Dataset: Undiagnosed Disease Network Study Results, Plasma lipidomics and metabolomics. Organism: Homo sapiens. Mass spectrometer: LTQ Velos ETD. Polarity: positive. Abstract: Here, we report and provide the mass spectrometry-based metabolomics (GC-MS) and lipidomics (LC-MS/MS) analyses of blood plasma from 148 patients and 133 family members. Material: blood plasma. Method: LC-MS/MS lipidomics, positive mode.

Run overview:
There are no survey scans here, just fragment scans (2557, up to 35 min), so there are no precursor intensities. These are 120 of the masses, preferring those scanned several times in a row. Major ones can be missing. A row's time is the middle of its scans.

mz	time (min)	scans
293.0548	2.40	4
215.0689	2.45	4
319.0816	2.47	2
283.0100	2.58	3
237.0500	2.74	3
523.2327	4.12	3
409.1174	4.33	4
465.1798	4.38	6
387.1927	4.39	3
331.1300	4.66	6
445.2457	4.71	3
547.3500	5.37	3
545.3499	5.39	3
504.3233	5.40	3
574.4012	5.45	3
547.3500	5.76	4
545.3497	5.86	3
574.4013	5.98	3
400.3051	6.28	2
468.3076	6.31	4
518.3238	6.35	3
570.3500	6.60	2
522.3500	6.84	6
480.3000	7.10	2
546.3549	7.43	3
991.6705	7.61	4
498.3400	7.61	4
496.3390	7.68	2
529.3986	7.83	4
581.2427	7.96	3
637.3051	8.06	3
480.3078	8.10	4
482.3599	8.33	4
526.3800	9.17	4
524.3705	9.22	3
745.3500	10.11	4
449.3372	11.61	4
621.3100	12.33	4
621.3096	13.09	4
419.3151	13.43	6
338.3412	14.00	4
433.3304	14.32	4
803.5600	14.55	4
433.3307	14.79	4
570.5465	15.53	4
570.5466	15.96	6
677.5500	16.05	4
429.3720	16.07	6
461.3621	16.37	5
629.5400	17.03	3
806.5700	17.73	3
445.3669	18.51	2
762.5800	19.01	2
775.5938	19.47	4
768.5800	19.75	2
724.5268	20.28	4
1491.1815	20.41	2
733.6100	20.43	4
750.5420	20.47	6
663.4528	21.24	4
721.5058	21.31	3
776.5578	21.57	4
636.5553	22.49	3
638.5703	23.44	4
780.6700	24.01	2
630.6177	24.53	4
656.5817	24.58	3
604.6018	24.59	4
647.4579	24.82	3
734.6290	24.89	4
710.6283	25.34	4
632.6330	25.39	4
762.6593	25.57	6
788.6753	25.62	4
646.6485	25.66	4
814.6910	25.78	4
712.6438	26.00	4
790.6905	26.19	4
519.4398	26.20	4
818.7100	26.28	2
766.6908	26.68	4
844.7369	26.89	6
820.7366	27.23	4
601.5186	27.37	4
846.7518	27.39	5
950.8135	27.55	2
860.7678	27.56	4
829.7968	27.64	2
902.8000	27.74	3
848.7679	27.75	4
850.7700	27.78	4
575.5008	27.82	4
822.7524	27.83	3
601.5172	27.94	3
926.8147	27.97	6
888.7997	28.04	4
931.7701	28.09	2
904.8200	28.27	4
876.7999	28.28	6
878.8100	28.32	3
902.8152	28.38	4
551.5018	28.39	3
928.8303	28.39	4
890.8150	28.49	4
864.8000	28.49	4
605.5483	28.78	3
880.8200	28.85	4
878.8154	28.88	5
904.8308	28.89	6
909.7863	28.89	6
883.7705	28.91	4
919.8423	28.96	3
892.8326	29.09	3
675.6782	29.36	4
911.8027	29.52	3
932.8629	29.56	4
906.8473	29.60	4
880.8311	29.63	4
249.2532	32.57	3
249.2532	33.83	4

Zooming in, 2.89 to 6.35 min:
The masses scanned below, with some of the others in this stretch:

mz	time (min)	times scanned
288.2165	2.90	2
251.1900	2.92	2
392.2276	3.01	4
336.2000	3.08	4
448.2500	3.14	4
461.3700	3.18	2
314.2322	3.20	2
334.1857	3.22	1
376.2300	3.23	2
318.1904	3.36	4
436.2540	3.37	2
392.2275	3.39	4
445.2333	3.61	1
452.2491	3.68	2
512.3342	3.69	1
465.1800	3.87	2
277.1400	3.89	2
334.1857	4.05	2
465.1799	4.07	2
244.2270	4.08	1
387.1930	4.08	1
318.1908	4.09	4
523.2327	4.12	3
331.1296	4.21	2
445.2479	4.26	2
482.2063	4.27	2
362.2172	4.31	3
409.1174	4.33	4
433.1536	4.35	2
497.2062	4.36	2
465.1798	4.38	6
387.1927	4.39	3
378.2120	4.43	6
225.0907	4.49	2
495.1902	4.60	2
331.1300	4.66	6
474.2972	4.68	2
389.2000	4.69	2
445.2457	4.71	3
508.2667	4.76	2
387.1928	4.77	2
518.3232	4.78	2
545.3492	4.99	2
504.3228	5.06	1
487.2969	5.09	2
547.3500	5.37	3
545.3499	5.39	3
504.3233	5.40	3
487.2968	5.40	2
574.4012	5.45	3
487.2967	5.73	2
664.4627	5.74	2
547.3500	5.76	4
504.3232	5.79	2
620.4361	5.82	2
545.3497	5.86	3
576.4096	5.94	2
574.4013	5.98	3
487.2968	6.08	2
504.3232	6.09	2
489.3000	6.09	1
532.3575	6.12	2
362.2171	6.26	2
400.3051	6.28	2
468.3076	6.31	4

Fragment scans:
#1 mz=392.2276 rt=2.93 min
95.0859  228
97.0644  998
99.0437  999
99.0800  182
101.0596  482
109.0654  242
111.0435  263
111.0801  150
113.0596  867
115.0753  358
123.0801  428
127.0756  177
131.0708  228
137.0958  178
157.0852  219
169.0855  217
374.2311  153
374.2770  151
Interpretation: Ion formula probably C18H34NO8+. Confidence 0.64.
Peak assignments: m/z 95.0859 C7H11+; m/z 97.0644 C6H9O+; m/z 99.0437 C5H7O2+; m/z 99.0800 C6H11O+; m/z 101.0596 C5H9O2+; m/z 109.0654 C7H9O+; m/z 111.0435 C6H7O2+; m/z 111.0801 C7H11O+; m/z 113.0596 C6H9O2+; m/z 115.0753 C6H11O2+; m/z 123.0801 C8H11O+; m/z 127.0756 C7H11O2+; m/z 131.0708 C6H11O3+; m/z 137.0958 C9H13O+; m/z 157.0852 C8H13O3+; m/z 169.0855 C9H13O3+

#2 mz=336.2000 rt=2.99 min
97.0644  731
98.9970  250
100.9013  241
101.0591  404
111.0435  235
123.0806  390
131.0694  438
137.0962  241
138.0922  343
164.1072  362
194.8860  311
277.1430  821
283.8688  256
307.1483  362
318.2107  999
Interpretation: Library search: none. No confident formula. Small ions: 164.1072 C10H14NO+, 137.0962 C9H13O+, 123.0806 C8H11O+, 97.0644 C6H9O+.

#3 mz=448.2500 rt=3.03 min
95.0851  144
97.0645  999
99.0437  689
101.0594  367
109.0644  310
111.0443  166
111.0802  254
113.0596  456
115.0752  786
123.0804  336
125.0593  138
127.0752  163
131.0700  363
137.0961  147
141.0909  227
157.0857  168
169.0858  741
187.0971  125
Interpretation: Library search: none. Tentative formulas, best first: C25H38NO4S+ 0.20. Small ions: 157.0857 C8H13O3+, 141.0909 C8H13O2+, 137.0961 C9H13O+, 131.0700 C6H11O3+, 127.0752 C7H11O2+, 125.0593 C7H9O2+, 123.0804 C8H11O+, 115.0752 C6H11O2+, 113.0596 C6H9O2+, 111.0802 C7H11O+, 111.0443 C6H7O2+, 109.0644 C7H9O+, 101.0594 C5H9O2+, 99.0437 C5H7O2+, 97.0645 C6H9O+, 95.0851 C7H11+.

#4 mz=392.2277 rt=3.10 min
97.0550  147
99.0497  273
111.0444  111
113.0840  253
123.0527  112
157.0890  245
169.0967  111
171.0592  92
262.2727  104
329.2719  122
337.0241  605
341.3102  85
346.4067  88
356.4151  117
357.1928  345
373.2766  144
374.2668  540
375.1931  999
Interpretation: Ion formula probably C19H30N5O4+. A better scan would help confirm this.

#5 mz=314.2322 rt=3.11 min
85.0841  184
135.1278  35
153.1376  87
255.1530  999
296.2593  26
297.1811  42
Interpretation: Ion formula probably C17H32NO4+. Much of the strong signal is not assigned to this ion.

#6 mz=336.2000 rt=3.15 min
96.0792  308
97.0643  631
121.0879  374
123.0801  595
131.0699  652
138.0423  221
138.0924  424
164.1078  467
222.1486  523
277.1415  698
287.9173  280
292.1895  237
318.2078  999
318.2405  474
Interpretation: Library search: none. No confident formula. Small ions: 131.0699 C6H11O3+, 123.0801 C8H11O+.

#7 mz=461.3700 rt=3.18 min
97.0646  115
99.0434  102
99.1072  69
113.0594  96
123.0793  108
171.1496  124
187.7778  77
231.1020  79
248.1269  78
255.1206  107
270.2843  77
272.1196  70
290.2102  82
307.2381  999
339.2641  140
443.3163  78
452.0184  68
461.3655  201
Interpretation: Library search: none. No confident formula. Small ions: 171.1496 C9H19N2O+, 113.0594 C6H9O2+, 97.0646 C6H9O+.

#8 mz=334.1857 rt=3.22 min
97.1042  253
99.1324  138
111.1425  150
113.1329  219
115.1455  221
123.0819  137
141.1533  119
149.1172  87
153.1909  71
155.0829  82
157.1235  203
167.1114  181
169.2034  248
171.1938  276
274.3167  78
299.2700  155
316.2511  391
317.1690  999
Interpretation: Ion formula C15H28NO7+; adduct and structure open. A better scan would help confirm this. Much of the strong signal is not assigned to this ion.

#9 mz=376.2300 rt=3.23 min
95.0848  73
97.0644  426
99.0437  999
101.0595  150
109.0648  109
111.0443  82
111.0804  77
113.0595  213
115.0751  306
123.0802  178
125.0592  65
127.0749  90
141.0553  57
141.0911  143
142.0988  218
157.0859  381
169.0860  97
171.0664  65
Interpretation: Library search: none. Tentative formulas, best first: C16H35NNaO7+ 0.81. Top candidate: [M+Na]+ of C16H35NO7. Assuming C16H35NNaO7+: assigned ions: 169.0860 C9H13O3+, 157.0859 C8H13O3+, 141.0911 C8H13O2+, 141.0553 C7H9O3+, 127.0749 C7H11O2+, 125.0592 C7H9O2+, 123.0802 C8H11O+, 115.0751 C6H11O2+, 113.0595 C6H9O2+, 111.0804 C7H11O+, 111.0443 C6H7O2+, 109.0648 C7H9O+, 101.0595 C5H9O2+, 99.0437 C5H7O2+, 97.0644 C6H9O+, 95.0848 C7H11+.

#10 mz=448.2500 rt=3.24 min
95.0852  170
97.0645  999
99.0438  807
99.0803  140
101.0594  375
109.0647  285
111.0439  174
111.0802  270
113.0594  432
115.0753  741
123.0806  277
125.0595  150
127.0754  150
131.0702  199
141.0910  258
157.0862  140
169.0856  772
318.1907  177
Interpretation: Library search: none. Tentative formulas, best first: C25H38NO4S+ 0.23. Small ions: 157.0862 C8H13O3+, 141.0910 C8H13O2+, 131.0702 C6H11O3+, 127.0754 C7H11O2+, 125.0595 C7H9O2+, 123.0806 C8H11O+, 115.0753 C6H11O2+, 113.0594 C6H9O2+, 111.0802 C7H11O+, 111.0439 C6H7O2+, 109.0647 C7H9O+, 101.0594 C5H9O2+, 99.0803 C6H11O+, 99.0438 C5H7O2+, 97.0645 C6H9O+, 95.0852 C7H11+.

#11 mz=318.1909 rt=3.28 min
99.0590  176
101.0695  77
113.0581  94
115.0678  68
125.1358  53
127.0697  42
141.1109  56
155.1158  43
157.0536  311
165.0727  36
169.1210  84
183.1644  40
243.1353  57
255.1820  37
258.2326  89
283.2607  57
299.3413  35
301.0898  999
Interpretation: Ion formula C15H28NO6+; adduct and structure open. A better scan would help confirm this. Much of the strong signal is not assigned to this ion.

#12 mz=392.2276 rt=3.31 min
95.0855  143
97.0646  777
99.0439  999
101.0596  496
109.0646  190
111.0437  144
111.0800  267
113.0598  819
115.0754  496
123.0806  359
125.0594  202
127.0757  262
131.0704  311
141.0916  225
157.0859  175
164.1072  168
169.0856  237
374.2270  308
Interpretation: Ion formula probably C18H34NO8+. Confidence 0.64.
Peak assignments: m/z 95.0855 C7H11+; m/z 97.0646 C6H9O+; m/z 99.0439 C5H7O2+; m/z 101.0596 C5H9O2+; m/z 109.0646 C7H9O+; m/z 111.0437 C6H7O2+; m/z 111.0800 C7H11O+; m/z 113.0598 C6H9O2+; m/z 115.0754 C6H11O2+; m/z 123.0806 C8H11O+; m/z 125.0594 C7H9O2+; m/z 127.0757 C7H11O2+; m/z 131.0704 C6H11O3+; m/z 141.0916 C8H13O2+; m/z 157.0859 C8H13O3+; m/z 164.1072 C10H14NO+; m/z 169.0856 C9H13O3+

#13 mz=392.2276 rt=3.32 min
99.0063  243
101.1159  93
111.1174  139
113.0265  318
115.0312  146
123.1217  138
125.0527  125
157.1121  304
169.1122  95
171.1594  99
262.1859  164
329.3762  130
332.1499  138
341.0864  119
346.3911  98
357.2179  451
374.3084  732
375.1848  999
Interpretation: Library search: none. No confident formula.

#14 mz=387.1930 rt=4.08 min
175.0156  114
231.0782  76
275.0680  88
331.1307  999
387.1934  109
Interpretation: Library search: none. Tentative formulas, best first: C19H32O6P+ 0.37. Mass differences fit C4H8 to 331.1307.

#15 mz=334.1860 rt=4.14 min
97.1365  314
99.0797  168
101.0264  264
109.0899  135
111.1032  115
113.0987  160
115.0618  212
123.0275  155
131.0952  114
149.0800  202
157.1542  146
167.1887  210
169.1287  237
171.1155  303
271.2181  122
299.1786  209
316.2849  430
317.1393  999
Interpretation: Ion formula C15H28NO7+; adduct and structure open. A better scan would help confirm this.

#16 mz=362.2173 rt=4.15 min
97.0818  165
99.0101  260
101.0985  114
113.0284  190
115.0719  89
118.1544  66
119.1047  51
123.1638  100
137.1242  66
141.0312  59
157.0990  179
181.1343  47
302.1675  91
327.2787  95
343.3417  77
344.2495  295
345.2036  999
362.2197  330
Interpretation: Ion formula C17H32NO7+; adduct and structure open. A better scan would help confirm this. Much of the strong signal is not assigned to this ion.

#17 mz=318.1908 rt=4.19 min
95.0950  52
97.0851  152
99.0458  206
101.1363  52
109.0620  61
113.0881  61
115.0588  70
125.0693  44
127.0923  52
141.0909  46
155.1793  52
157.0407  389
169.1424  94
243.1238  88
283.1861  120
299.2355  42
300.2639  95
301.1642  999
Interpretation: Ion C15H28NO6+, likely [M+NH4]+ of C15H24O6; structure open. A better scan would help confirm this. Confidence 0.87.
Peak assignments: m/z 141.0909 C8H13O2+; m/z 155.1793 C11H23+; m/z 301.1642 C15H25O6+ (NH3 lost)

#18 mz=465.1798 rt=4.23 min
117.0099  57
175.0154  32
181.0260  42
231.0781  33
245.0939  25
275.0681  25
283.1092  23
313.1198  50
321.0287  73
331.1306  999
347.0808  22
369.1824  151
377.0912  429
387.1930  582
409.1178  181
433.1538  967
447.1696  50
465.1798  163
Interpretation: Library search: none. Tentative formulas, best first: C20H35O8P2+ 0.59. Top candidate: [M+H]+ of C20H34O8P2. Assuming C20H35O8P2+: fragment formulas: 447.1696 C20H33O7P2+, 433.1538 C19H31O7P2+, 409.1178 C16H27O8P2+, 377.0912 C15H23O7P2+, 369.1824 C19H30O5P+, 321.0287 C11H15O7P2+, 313.1198 C15H22O5P+, 181.0260 C5H10O5P+. Mass differences fit CH4O to 433.1538, C4H8 to 409.1178.

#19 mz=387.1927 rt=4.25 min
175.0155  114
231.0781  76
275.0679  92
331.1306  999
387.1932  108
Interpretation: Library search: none. Tentative formulas, best first: C19H32O6P+ 0.57; C24H28NaO3+ 0.08. Assuming C19H32O6P+: peaks explained: 331.1306 C15H24O6P+, 275.0679 C11H16O6P+, 231.0781 C10H16O4P+, 175.0155 C6H8O4P+. Mass differences fit C4H8 to 331.1306.

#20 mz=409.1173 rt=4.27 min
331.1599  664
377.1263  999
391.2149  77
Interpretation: Reads as metal adduct ion. A better scan would help confirm this. Confidence 0.79.

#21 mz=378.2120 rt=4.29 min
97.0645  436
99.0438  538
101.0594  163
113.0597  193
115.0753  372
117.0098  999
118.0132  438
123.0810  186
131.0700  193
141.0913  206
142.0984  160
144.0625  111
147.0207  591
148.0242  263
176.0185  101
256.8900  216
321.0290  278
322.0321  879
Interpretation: Ion formula probably C17H32NO8+. The call may need more than this one scan. Confidence 0.56.
Peak assignments: m/z 97.0645 C6H9O+; m/z 99.0438 C5H7O2+; m/z 101.0594 C5H9O2+; m/z 113.0597 C6H9O2+; m/z 115.0753 C6H11O2+; m/z 123.0810 C8H11O+; m/z 131.0700 C6H11O3+; m/z 141.0913 C8H13O2+; m/z 176.0185 C5H6NO6+

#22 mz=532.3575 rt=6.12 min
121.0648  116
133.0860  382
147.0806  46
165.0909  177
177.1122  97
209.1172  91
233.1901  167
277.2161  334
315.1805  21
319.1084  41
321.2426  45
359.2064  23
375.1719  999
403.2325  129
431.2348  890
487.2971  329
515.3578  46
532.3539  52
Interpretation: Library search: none. No confident formula. Small ions: 133.0860 C6H13O3+, 121.0648 C8H9O+.

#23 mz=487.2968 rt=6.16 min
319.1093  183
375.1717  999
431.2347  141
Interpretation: Tentatively CC(C)(C)c1cc2c(c(C(C)(C)C)c1)OP(=O)(O)Oc1c(cc(C(C)(C)C)cc1C(C)(C)C)C2 (C29H43O4P, [M+H]+). Confidence 0.54.
Candidates for C29H43O4P [M+H]+, with the chance of each: CC(C)(C)c1cc2c(c(C(C)(C)C)c1)OP(=O)(O)Oc1c(cc(C(C)(C)C)cc1C(C)(C)C)C2: 54%; CC(C)(C)c1ccc2c(C(C)(C)C)c1Cc1c(C(C)(C)C)ccc(c1C(C)(C)C)OP(=O)(O)O2: 4%; COP1(=O)Oc2c(cc(C(C)(C)C)cc2C(C)(C)C)-c2cc(C(C)(C)C)cc(C(C)(C)C)c2O1: 4%; CC(C)(C)c1cc2c(c(C(C)(C)C)c1)Cc1c(cc(C(C)(C)C)cc1C(C)(C)C)OP(=O)(O)O2: 4%; other: 34%
Peak assignments: m/z 319.1093 C17H20O4P+; m/z 375.1717 C21H28O4P+; m/z 431.2347 C25H36O4P+ (C4H8 lost)

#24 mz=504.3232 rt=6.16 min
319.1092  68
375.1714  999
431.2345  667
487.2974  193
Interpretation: Comes out with scan 23, and together they fit one molecule, C29H43O4P, as [M+H]+ there and [M+NH4]+ here. The ion is then C29H47NO4P+.
Candidates for C29H43O4P [M+NH4]+, with the chance of each: CC(C)(C)c1cc2c(c(C(C)(C)C)c1)OP(=O)(O)Oc1c(cc(C(C)(C)C)cc1C(C)(C)C)C2: 47%; other: 53%
Peak assignments: m/z 319.1092 C17H20O4P+; m/z 375.1714 C21H28O4P+; m/z 431.2345 C25H36O4P+ (C4H11N lost); m/z 487.2974 C29H44O4P+ (NH3 lost)

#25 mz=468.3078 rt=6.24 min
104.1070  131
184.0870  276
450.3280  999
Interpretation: Ion formula probably C22H47NO7P+. Much of the strong signal is not assigned to this ion.

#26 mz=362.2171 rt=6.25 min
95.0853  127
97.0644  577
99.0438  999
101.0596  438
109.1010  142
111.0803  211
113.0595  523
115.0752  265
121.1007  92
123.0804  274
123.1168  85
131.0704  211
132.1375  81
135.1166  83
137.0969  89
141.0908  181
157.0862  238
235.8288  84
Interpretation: Ion C17H32NO7+, likely [M+NH4]+ of C17H28O7; structure open. Confidence 0.80.
Peak assignments: m/z 95.0853 C7H11+; m/z 97.0644 C6H9O+; m/z 99.0438 C5H7O2+; m/z 101.0596 C5H9O2+; m/z 109.1010 C8H13+; m/z 111.0803 C7H11O+; m/z 113.0595 C6H9O2+; m/z 115.0752 C6H11O2+; m/z 121.1007 C9H13+; m/z 123.0804 C8H11O+; m/z 123.1168 C9H15+; m/z 131.0704 C6H11O3+; m/z 135.1166 C10H15+; m/z 137.0969 C9H13O+; m/z 141.0908 C8H13O2+; m/z 157.0862 C8H13O3+

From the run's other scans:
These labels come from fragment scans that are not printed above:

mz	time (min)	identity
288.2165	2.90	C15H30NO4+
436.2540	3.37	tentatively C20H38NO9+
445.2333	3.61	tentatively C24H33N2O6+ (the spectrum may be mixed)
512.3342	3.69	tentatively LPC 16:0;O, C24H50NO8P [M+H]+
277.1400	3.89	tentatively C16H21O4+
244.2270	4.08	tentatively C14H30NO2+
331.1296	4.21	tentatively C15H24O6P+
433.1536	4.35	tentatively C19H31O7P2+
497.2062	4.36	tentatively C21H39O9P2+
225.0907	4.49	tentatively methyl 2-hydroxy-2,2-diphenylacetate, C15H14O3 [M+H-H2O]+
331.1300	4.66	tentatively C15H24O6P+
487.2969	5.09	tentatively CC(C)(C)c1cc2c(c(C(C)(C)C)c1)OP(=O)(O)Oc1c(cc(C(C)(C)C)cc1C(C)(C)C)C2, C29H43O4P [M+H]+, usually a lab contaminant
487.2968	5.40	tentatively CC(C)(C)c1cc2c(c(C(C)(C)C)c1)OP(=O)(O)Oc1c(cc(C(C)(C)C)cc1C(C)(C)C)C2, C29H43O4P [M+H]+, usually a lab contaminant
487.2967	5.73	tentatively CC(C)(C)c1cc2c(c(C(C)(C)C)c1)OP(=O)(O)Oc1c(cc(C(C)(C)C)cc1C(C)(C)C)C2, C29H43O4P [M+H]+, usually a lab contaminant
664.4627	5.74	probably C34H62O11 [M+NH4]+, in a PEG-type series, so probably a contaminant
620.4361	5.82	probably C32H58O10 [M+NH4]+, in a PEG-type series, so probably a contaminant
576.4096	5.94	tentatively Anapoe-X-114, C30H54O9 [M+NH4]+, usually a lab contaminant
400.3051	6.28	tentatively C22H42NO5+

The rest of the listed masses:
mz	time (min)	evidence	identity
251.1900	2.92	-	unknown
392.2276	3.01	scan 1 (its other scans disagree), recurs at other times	tentatively C18H34NO8+ (perhaps background, or a peak's tail)
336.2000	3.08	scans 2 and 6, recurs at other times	unknown (perhaps background, or a peak's tail)
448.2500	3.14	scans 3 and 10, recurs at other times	unknown (perhaps background, or a peak's tail)
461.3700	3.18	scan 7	unknown
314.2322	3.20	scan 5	tentatively C17H32NO4+ (the spectrum may be mixed)
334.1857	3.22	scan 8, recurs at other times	probably C15H28NO7+ (the spectrum may be mixed) (perhaps background, or a peak's tail)
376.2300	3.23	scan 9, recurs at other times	unknown (perhaps background, or a peak's tail)
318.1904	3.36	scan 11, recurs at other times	probably C15H28NO6+ (the spectrum may be mixed) (perhaps background, or a peak's tail)
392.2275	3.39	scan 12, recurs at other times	tentatively C18H34NO8+ (perhaps background, or a peak's tail)
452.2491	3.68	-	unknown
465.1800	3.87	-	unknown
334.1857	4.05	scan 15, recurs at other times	probably C15H28NO7+ (perhaps background, or a peak's tail)
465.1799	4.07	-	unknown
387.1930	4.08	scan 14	unknown
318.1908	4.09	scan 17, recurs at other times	probably C15H24O6 [M+NH4]+ (perhaps background, or a peak's tail)
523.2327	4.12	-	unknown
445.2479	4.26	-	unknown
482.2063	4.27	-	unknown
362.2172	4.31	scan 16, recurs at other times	probably C17H32NO7+ (the spectrum may be mixed) (perhaps background, or a peak's tail)
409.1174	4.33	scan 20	probably a metal adduct ion
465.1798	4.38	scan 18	unknown
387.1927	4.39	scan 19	unknown
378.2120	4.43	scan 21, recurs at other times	tentatively C17H32NO8+ (perhaps background, or a peak's tail)
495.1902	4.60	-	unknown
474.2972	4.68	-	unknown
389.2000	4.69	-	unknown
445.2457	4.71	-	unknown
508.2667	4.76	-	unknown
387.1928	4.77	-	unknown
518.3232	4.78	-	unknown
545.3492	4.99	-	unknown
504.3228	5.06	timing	probably [M+NH4]+ of the molecule that gives 487.2969 (C29H43O4P), usually a lab contaminant
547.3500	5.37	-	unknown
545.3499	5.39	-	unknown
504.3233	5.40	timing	probably [M+NH4]+ of the molecule that gives 487.2968 (C29H43O4P), usually a lab contaminant
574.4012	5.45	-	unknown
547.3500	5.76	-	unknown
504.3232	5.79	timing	probably [M+NH4]+ of the molecule that gives 487.2967 (C29H43O4P), usually a lab contaminant
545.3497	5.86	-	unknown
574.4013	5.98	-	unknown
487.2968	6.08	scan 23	tentatively CC(C)(C)c1cc2c(c(C(C)(C)C)c1)OP(=O)(O)Oc1c(cc(C(C)(C)C)cc1C(C)(C)C)C2, C29H43O4P [M+H]+, usually a lab contaminant
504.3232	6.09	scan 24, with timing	probably [M+NH4]+ of the molecule that gives 487.2968 (C29H43O4P), usually a lab contaminant
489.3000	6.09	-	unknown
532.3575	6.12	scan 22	unknown
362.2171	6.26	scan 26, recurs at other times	probably C17H28O7 [M+NH4]+ (perhaps background, or a peak's tail)
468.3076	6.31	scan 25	tentatively C22H47NO7P+ (the spectrum may be mixed)

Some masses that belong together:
- At 5.09 min, 2 masses probably come from one molecule, tentatively CC(C)(C)c1cc2c(c(C(C)(C)C)c1)OP(=O)(O)Oc1c(cc(C(C)(C)C)cc1C(C)(C)C)C2 (C29H43O4P), usually a lab contaminant: 487.2969 [M+H]+ and 504.3228 [M+NH4]+.
- At 5.40 min, 2 masses probably come from one molecule, tentatively CC(C)(C)c1cc2c(c(C(C)(C)C)c1)OP(=O)(O)Oc1c(cc(C(C)(C)C)cc1C(C)(C)C)C2 (C29H43O4P), usually a lab contaminant: 487.2968 [M+H]+ and 504.3233 [M+NH4]+.
- At 5.73 min, 2 masses probably come from one molecule, tentatively CC(C)(C)c1cc2c(c(C(C)(C)C)c1)OP(=O)(O)Oc1c(cc(C(C)(C)C)cc1C(C)(C)C)C2 (C29H43O4P), usually a lab contaminant: 487.2967 [M+H]+ and 504.3232 [M+NH4]+.
- At 6.08 min, 2 masses probably come from one molecule, tentatively CC(C)(C)c1cc2c(c(C(C)(C)C)c1)OP(=O)(O)Oc1c(cc(C(C)(C)C)cc1C(C)(C)C)C2 (C29H43O4P), usually a lab contaminant: 487.2968 [M+H]+ and 504.3232 [M+NH4]+.